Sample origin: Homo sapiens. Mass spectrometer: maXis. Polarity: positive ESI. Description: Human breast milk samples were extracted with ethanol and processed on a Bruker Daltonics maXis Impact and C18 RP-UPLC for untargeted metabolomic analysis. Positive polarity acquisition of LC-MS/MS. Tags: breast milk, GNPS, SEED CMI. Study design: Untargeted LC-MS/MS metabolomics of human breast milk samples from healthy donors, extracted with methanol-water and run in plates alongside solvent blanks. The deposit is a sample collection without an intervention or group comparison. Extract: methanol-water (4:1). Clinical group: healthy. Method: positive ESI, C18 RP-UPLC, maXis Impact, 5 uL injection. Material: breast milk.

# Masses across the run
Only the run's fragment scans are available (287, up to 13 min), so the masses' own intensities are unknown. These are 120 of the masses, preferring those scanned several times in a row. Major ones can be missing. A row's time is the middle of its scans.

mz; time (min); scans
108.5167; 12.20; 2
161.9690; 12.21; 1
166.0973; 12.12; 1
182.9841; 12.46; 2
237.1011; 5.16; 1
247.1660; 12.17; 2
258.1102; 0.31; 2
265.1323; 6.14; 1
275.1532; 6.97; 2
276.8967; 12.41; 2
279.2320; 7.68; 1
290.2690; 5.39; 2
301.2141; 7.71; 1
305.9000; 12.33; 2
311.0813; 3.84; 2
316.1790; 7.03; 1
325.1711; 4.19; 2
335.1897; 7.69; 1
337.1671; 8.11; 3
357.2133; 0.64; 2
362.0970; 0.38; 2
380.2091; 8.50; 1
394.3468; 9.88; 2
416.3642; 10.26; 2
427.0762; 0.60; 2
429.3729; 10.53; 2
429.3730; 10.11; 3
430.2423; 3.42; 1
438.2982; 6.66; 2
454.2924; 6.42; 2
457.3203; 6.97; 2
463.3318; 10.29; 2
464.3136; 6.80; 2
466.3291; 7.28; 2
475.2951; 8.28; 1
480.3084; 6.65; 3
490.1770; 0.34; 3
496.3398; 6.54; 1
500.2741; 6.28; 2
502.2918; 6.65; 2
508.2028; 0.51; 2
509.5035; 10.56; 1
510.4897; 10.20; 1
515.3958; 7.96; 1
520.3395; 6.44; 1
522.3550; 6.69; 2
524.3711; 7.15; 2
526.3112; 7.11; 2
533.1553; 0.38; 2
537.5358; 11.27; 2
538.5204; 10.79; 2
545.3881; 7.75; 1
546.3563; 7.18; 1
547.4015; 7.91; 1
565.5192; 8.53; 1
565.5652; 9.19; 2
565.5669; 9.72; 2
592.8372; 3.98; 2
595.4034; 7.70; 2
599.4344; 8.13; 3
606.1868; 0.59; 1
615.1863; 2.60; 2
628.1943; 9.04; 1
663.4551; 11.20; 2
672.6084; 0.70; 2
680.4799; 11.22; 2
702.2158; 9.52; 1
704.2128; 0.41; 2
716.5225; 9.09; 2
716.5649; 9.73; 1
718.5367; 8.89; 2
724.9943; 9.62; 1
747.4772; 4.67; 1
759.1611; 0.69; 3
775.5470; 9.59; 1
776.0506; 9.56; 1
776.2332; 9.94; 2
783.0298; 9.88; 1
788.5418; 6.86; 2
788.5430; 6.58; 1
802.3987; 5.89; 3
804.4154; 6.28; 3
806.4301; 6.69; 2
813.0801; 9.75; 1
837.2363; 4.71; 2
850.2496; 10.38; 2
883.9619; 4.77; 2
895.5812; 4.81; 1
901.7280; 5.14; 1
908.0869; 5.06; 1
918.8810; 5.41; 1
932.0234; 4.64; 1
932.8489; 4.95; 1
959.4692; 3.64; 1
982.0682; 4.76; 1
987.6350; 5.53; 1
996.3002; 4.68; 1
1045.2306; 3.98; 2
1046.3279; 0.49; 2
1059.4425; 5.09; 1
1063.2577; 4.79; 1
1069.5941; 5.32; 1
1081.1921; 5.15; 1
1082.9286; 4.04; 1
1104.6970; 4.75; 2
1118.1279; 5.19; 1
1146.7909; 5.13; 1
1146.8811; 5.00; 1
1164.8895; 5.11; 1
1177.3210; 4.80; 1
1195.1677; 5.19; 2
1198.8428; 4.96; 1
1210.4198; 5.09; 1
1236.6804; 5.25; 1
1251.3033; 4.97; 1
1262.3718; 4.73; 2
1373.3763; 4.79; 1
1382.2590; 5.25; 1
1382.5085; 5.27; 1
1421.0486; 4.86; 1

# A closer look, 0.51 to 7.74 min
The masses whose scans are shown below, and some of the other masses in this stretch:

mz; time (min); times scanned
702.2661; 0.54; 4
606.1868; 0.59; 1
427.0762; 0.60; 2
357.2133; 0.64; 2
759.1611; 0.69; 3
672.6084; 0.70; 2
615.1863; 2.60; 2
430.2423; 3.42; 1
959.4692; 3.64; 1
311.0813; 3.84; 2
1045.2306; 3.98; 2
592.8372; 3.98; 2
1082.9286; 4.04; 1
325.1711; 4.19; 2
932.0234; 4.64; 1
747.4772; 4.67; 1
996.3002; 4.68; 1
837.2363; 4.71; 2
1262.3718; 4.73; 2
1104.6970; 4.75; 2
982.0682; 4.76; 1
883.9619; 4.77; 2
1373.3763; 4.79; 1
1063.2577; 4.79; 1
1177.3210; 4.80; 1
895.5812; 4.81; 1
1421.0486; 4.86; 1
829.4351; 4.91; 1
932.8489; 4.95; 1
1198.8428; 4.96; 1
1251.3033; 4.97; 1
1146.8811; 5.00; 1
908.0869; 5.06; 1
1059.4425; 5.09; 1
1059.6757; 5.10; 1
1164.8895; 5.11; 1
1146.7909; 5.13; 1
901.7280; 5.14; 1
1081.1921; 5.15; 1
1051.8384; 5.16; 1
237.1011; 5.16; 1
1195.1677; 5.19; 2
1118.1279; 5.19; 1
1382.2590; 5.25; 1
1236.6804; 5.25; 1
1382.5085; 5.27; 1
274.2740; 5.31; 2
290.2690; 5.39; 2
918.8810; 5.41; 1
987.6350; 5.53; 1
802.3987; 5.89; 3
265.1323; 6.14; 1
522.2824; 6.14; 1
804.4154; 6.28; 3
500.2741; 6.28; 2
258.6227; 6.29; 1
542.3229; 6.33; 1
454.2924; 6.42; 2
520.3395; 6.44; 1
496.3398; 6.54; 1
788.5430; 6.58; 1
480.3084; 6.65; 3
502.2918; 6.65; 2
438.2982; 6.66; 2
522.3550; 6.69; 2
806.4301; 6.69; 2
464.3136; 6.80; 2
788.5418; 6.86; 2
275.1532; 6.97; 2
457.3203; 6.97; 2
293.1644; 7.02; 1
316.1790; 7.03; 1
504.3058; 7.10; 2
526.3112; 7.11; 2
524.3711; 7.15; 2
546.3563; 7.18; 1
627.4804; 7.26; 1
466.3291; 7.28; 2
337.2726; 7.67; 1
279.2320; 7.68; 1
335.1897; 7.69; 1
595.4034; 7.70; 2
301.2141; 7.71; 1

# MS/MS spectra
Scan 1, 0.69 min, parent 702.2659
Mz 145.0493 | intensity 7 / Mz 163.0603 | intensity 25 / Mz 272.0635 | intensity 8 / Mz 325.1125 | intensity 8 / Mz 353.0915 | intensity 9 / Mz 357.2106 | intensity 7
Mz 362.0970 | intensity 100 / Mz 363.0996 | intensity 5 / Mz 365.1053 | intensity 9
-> By mass alone: 163.0603 C6H11O5+, 145.0493 C6H9O4+. Often a marker: 163.0603 (hexose oxonium); isomers are possible.

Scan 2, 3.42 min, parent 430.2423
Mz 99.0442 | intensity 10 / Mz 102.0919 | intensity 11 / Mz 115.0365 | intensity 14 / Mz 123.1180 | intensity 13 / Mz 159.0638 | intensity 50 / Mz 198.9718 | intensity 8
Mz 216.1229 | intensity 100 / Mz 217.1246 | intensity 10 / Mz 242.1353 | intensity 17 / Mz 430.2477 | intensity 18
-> Best ion formula, uncertain: C21H36NO8+. This scan alone may not settle the call.
Annotated peaks:
99.0442 C5H7O2+
102.0919 C5H12NO+
216.1229 C10H18NO4+
430.2477 C21H36NO8+ (precursor)

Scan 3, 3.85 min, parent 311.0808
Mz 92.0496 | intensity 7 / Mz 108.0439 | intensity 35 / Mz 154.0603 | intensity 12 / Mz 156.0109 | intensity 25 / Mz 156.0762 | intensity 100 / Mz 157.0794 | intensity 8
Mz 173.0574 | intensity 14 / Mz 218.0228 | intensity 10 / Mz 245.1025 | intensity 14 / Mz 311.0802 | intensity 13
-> [M+H]+ of C12H14N4O4S, probably Sulfadimethoxine, COc1cc(NS(=O)(=O)c2ccc(N)cc2)nc(OC)n1.
Annotated peaks:
92.0496 C6H6N+ from *c1ccc(N)cc1
108.0439 C6H6NO+
154.0603 C6H8N3O2+ from *Nc1cc(OC)nc(OC)n1
156.0109 C6H6NO2S+ from *S(=O)(=O)c1ccc(N)cc1
156.0762 C6H10N3O2+ from *Nc1cc(OC)nc(OC)n1
173.0574 C9H7N3O+•
218.0228 C6H8N3O4S+ from *S(=O)(=O)Nc1cc(OC)nc(OC)n1
245.1025 C12H13N4O2+ loss of H2O2S
311.0802 C12H15N4O4S+ (precursor)
Ranked candidates for C12H14N4O4S [M+H]+:
Sulfadimethoxine, COc1cc(NS(=O)(=O)c2ccc(N)cc2)nc(OC)n1 (0.79)
sulphamoprine, COc1cc(OC)nc(NS(=O)(=O)c2ccc(N)cc2)n1 (0.09)
Sulfadoxine, COc1ncnc(NS(=O)(=O)c2ccc(N)cc2)c1OC (0.05)
none of these (0.07)

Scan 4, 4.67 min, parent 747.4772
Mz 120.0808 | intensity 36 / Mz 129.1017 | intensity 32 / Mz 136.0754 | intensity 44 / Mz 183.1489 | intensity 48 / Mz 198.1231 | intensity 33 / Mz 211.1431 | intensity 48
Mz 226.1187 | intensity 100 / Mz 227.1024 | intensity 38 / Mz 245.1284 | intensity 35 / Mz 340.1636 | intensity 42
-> By mass alone: 136.0754 C8H10NO+, 120.0808 C8H10N+. Often a marker: 136.0754 (tyrosine immonium), 120.0808 (phenylalanine immonium); isomers are possible.

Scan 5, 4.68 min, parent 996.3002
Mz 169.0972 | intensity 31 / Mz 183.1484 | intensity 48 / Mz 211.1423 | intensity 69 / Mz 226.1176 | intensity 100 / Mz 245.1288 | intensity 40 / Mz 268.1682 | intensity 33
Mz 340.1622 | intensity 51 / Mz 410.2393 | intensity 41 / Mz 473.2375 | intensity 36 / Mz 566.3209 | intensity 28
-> By mass alone: 169.0972 C8H13N2O2+.

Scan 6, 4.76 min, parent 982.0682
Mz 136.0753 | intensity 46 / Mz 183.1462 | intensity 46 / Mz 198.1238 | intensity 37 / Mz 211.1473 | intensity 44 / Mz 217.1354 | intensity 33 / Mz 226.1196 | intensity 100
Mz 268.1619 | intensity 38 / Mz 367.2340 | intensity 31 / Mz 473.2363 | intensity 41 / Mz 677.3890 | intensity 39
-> By mass alone: 136.0753 C8H10NO+. Often a marker: 136.0753 (tyrosine immonium); isomers are possible.

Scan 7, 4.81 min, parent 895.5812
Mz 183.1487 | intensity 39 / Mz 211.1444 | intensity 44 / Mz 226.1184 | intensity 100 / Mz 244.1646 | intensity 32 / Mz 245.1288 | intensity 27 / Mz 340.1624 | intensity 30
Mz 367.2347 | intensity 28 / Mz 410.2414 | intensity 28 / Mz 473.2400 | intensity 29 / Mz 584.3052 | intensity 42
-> Unknown.

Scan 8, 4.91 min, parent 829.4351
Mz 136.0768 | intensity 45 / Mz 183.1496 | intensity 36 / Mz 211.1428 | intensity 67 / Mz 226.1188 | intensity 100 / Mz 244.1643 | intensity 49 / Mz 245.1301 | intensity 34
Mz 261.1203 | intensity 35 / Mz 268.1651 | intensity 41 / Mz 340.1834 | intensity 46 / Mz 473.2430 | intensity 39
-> No annotation.

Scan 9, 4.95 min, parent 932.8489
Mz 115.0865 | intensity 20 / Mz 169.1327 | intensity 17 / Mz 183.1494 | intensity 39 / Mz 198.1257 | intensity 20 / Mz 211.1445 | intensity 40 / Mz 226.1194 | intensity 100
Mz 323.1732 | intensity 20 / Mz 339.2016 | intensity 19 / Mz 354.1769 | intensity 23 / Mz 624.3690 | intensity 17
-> By mass alone: 115.0865 C5H11N2O+.

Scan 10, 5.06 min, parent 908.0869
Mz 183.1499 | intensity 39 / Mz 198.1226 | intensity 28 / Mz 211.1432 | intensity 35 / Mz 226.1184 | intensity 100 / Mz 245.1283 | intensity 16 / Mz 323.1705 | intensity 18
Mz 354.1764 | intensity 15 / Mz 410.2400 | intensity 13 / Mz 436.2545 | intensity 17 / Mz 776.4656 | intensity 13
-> Not annotated.

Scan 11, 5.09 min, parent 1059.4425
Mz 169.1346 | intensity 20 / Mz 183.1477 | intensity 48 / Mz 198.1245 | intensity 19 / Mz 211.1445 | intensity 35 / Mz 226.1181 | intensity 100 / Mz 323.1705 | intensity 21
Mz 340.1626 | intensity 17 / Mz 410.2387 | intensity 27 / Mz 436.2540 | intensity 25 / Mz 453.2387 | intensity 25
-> No confident match or formula.

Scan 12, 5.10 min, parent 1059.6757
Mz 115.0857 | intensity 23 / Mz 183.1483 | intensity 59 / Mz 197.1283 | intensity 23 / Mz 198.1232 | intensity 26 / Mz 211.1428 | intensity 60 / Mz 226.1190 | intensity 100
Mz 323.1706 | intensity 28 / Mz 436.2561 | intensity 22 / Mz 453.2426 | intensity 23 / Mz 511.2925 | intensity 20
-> Likely formula C53H93N7O13 ([M+Na]+, ion C53H93N7NaO13+). What was isolated is the M+1 isotope of that ion.

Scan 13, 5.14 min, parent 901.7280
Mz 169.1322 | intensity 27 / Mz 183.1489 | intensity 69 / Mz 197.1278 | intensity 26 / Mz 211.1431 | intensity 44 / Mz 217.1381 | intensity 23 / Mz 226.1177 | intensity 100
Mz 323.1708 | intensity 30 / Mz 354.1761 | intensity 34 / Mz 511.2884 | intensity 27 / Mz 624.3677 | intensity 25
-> No confident match or formula.

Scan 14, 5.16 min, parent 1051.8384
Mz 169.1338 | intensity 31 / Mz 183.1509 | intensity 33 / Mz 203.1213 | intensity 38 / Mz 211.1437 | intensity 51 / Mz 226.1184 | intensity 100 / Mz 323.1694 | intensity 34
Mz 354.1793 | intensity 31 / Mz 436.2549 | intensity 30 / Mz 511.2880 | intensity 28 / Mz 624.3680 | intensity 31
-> By mass alone: 169.1338 C9H17N2O+.

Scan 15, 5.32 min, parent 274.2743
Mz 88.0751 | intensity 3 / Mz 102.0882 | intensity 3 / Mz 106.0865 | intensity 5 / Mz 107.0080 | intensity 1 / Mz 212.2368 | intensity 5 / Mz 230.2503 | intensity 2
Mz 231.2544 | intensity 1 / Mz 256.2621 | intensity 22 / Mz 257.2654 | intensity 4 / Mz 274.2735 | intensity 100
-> Ion formula C16H36NO2+; adduct and structure open. This scan alone may not settle the call.

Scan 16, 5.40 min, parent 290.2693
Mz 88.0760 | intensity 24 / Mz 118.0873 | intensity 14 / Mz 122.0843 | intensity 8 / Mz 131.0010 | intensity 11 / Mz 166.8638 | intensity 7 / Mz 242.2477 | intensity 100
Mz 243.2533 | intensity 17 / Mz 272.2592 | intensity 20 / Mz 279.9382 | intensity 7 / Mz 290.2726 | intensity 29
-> Best ion formula, uncertain: C16H36NO3+. This scan alone may not settle the call.
Annotated peaks:
88.0760 C4H10NO+
242.2477 C15H32NO+ loss of CH4O2
272.2592 C16H34NO2+ loss of H2O

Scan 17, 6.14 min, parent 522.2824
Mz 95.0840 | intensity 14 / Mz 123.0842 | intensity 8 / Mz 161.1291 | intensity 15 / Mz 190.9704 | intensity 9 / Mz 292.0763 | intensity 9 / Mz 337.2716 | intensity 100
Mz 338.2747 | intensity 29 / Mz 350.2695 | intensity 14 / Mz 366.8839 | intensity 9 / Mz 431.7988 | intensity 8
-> Best ion formula, uncertain: C24H45NO9P+.

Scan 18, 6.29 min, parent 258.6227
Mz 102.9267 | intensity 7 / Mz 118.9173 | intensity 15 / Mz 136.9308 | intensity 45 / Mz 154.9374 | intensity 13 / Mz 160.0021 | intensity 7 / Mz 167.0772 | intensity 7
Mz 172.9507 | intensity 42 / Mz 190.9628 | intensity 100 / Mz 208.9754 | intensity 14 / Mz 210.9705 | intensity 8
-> Reads as inorganic or metal-containing ion.

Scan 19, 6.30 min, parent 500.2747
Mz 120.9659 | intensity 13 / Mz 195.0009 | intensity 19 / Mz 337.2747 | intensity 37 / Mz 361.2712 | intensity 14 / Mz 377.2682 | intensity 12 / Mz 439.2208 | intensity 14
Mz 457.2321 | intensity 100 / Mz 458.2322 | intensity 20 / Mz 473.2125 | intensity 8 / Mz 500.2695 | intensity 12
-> Likely the lipid LPE 18:2 (C23H44NO7P, [M+Na]+).
Annotated peaks:
337.2747 C21H37O3+
361.2712 C21H38NaO3+
439.2208 C21H37NaO6P+ loss of C2H7NO
457.2321 C21H39NaO7P+ loss of C2H5N
500.2695 C23H44NNaO7P+ (precursor)

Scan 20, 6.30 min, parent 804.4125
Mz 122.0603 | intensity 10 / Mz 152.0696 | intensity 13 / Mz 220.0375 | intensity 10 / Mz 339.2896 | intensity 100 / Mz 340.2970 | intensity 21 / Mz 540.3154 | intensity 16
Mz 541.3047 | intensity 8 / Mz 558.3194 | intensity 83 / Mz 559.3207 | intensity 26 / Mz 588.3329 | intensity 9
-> By mass alone: 122.0603 C7H8NO+.

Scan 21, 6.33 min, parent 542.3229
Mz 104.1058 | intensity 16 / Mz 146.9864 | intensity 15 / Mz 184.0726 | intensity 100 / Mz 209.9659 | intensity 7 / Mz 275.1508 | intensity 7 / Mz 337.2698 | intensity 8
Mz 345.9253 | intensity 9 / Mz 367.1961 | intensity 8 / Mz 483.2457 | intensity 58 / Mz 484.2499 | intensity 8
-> Tentatively the lipid LPC 20:5 (C28H48NO7P, [M+H]+). This scan alone may not settle the call.
Annotated peaks:
184.0726 C5H15NO4P+

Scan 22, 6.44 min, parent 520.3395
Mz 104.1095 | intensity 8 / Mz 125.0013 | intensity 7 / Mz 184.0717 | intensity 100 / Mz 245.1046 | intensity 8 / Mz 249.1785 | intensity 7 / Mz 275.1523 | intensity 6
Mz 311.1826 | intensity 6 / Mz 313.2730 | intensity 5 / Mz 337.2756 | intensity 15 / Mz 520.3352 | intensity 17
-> Ion formula C26H51NO7P+; adduct and structure open.

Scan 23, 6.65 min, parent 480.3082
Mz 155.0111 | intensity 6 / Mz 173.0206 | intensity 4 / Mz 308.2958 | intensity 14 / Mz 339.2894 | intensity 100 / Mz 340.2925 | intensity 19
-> Level 3: LPE 18:1 | C23H46NO7P | [M+H]+.
Annotated peaks:
155.0111 C3H8O5P+
173.0206 C3H10O6P+
339.2894 C21H39O3+

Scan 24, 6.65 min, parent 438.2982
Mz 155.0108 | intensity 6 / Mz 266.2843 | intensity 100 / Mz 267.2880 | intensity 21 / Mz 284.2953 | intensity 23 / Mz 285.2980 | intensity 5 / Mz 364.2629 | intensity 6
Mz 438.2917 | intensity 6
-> Likely the lipid LPE O-16:1 (C21H44NO6P, [M+H]+). This scan alone may not settle the call.
Annotated peaks:
155.0108 C3H8O5P+
266.2843 C18H36N+
284.2953 C18H38NO+

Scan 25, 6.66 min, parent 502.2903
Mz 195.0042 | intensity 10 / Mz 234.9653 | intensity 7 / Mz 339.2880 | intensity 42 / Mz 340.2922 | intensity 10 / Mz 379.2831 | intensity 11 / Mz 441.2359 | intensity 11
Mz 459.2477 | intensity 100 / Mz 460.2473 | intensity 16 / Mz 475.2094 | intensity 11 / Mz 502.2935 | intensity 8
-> Comes out with scan 23, and the two masses fit one molecule, C23H46NO7P, as [M+H]+ there and [M+Na]+ here. Likely the lipid LPE 18:1 (C23H46NO7P, [M+Na]+).
Annotated peaks:
339.2880 C19H40NaO3+
459.2477 C21H41NaO7P+ loss of C2H5N
502.2935 C23H46NNaO7P+ (precursor)

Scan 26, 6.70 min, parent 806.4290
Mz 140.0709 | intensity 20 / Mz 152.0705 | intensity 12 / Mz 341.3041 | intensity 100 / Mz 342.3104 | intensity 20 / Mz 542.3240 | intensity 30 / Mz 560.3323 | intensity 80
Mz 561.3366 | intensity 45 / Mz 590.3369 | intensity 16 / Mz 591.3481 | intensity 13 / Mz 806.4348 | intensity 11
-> By mass alone: 152.0705 C8H10NO2+, 140.0709 C7H10NO2+.

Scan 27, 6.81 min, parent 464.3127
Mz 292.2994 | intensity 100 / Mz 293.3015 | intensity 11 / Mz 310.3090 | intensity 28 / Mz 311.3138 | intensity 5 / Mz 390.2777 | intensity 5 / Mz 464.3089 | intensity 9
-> Tentatively the lipid LPE O-18:2 (C23H46NO6P, [M+H]+). This scan alone may not settle the call.
Annotated peaks:
292.2994 C20H38N+
390.2777 C20H41NO4P+ loss of C3H6O2
464.3089 C23H47NO6P+ (precursor)

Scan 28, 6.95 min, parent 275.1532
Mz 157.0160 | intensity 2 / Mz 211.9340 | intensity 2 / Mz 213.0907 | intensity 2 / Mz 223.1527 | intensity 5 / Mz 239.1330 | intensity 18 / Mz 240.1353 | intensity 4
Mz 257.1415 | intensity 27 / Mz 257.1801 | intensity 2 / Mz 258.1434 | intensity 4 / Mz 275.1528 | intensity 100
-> Precursor loses H2O to 257.1415, 2 H2O to 239.1330.

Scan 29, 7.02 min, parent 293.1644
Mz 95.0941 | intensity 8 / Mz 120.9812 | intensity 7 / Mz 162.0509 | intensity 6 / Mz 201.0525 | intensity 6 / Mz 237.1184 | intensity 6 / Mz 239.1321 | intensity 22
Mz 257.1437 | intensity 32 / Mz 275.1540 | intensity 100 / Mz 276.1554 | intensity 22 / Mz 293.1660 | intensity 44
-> Precursor loses H2O to 275.1540, 2 H2O to 257.1437, 3 H2O to 239.1321.

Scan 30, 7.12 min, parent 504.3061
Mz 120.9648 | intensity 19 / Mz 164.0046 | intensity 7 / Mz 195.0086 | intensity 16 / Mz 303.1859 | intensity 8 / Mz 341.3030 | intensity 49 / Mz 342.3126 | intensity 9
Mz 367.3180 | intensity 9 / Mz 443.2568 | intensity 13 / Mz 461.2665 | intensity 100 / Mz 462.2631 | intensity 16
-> Ion formula C23H48NNaO7P+; adduct and structure open. This scan alone may not settle the call.

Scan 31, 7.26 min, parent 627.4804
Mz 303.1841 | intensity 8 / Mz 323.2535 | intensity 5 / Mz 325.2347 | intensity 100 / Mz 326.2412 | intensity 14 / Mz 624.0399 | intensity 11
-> Best ion formula, uncertain: C34H68NaO8+.
Annotated peaks:
325.2347 C17H34NaO4+

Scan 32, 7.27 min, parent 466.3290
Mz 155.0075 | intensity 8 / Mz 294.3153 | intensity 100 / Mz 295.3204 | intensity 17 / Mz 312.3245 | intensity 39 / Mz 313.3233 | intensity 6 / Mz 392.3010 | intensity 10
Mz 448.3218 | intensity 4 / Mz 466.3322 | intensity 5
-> Likely the lipid LPE O-18:1 (C23H48NO6P, [M+H]+). This scan alone may not settle the call.
Annotated peaks:
294.3153 C20H40N+
466.3322 C23H49NO6P+ (precursor)

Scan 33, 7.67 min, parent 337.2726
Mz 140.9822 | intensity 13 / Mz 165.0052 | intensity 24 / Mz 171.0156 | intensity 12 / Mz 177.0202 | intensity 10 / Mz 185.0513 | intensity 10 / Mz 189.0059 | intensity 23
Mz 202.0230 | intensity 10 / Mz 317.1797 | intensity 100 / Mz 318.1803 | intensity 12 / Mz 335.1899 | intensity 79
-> Best ion formula, uncertain: C21H37O3+. This scan alone may not settle the call. Some main peaks are unassigned, so the spectrum may be mixed.

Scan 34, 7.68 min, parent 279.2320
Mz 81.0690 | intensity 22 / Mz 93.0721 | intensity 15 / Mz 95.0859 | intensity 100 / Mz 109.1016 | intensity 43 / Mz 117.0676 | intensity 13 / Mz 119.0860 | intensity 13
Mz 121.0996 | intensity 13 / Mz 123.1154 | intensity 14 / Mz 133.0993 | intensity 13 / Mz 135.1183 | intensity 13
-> Ion formula C18H31O2+; adduct and structure open. This scan alone may not settle the call.
Annotated peaks:
81.0690 C6H9+
95.0859 C7H11+
109.1016 C8H13+
119.0860 C9H11+

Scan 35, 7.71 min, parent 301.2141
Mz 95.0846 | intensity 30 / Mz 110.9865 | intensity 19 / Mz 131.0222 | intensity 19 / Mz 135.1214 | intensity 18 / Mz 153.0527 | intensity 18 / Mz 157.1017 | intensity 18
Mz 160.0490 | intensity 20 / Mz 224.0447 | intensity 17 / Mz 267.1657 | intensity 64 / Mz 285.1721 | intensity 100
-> Best ion formula, uncertain: C18H30NaO2+. This scan alone may not settle the call. Some main peaks are unassigned, so the spectrum may be mixed.

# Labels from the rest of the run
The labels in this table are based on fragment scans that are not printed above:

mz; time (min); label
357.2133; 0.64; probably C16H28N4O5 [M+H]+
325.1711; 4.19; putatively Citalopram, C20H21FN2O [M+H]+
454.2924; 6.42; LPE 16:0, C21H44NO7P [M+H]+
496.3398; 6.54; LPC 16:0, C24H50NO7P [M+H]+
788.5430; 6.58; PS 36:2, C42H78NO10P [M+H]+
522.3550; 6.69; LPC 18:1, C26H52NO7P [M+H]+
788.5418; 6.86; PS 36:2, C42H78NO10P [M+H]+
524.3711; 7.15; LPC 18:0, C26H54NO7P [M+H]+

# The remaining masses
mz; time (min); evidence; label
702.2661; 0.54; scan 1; unknown
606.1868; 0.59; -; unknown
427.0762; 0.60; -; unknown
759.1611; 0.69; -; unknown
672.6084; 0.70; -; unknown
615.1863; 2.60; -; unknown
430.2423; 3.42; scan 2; tentatively C21H36NO8+
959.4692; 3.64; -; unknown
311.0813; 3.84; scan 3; likely Sulfadimethoxine, C12H14N4O4S [M+H]+, often an added standard
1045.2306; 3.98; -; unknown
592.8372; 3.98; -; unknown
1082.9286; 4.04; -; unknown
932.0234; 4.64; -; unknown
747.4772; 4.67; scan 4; unknown
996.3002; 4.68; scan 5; unknown
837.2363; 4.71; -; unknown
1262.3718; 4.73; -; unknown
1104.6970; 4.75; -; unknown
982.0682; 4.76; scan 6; unknown
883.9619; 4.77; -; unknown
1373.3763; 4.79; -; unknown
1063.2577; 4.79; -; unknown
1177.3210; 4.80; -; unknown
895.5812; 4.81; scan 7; unknown
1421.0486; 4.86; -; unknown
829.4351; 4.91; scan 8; unknown
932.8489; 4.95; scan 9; unknown
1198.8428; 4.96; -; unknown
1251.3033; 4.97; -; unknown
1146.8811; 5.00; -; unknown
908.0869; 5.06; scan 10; unknown
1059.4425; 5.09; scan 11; unknown
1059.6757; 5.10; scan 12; perhaps an isotope peak of C53H93N7NaO13+
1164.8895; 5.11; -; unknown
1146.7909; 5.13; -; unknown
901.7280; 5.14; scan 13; unknown
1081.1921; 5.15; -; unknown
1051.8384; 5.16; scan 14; unknown
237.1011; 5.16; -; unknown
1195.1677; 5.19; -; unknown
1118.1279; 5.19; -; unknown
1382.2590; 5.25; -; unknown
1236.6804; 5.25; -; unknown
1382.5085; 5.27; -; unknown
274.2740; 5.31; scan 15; probably C16H36NO2+
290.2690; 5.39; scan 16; tentatively C16H36NO3+
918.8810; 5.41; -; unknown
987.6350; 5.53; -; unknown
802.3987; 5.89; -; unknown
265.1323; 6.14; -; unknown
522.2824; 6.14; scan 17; tentatively C24H45NO9P+
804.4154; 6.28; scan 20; unknown
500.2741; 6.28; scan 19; likely LPE 18:2, C23H44NO7P [M+Na]+
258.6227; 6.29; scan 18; probably an inorganic or metal-containing ion
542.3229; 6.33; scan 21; tentatively LPC 20:5, C28H48NO7P [M+H]+
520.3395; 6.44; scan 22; probably C26H51NO7P+
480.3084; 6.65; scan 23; LPE 18:1, C23H46NO7P [M+H]+
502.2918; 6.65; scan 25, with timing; probably [M+Na]+ of the molecule that gives 480.3084 (LPE 18:1)
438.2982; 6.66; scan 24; likely LPE O-16:1, C21H44NO6P [M+H]+
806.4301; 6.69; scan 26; unknown
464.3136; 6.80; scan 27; tentatively LPE O-18:2, C23H46NO6P [M+H]+
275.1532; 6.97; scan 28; unknown
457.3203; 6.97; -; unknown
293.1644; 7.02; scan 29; unknown
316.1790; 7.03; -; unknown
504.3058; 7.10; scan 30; probably C23H48NNaO7P+
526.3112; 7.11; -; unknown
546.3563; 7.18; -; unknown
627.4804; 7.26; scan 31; tentatively C34H68NaO8+
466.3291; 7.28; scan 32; likely LPE O-18:1, C23H48NO6P [M+H]+
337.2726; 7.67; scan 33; tentatively C21H37O3+ (the spectrum may be mixed)
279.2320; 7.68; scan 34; probably C18H31O2+
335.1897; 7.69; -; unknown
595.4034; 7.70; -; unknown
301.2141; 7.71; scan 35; tentatively C18H30NaO2+ (the spectrum may be mixed)

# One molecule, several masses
- At 6.65 min, 2 masses probably come from one molecule, LPE 18:1 (C23H46NO7P): 480.3084 [M+H]+ and 502.2918 [M+Na]+.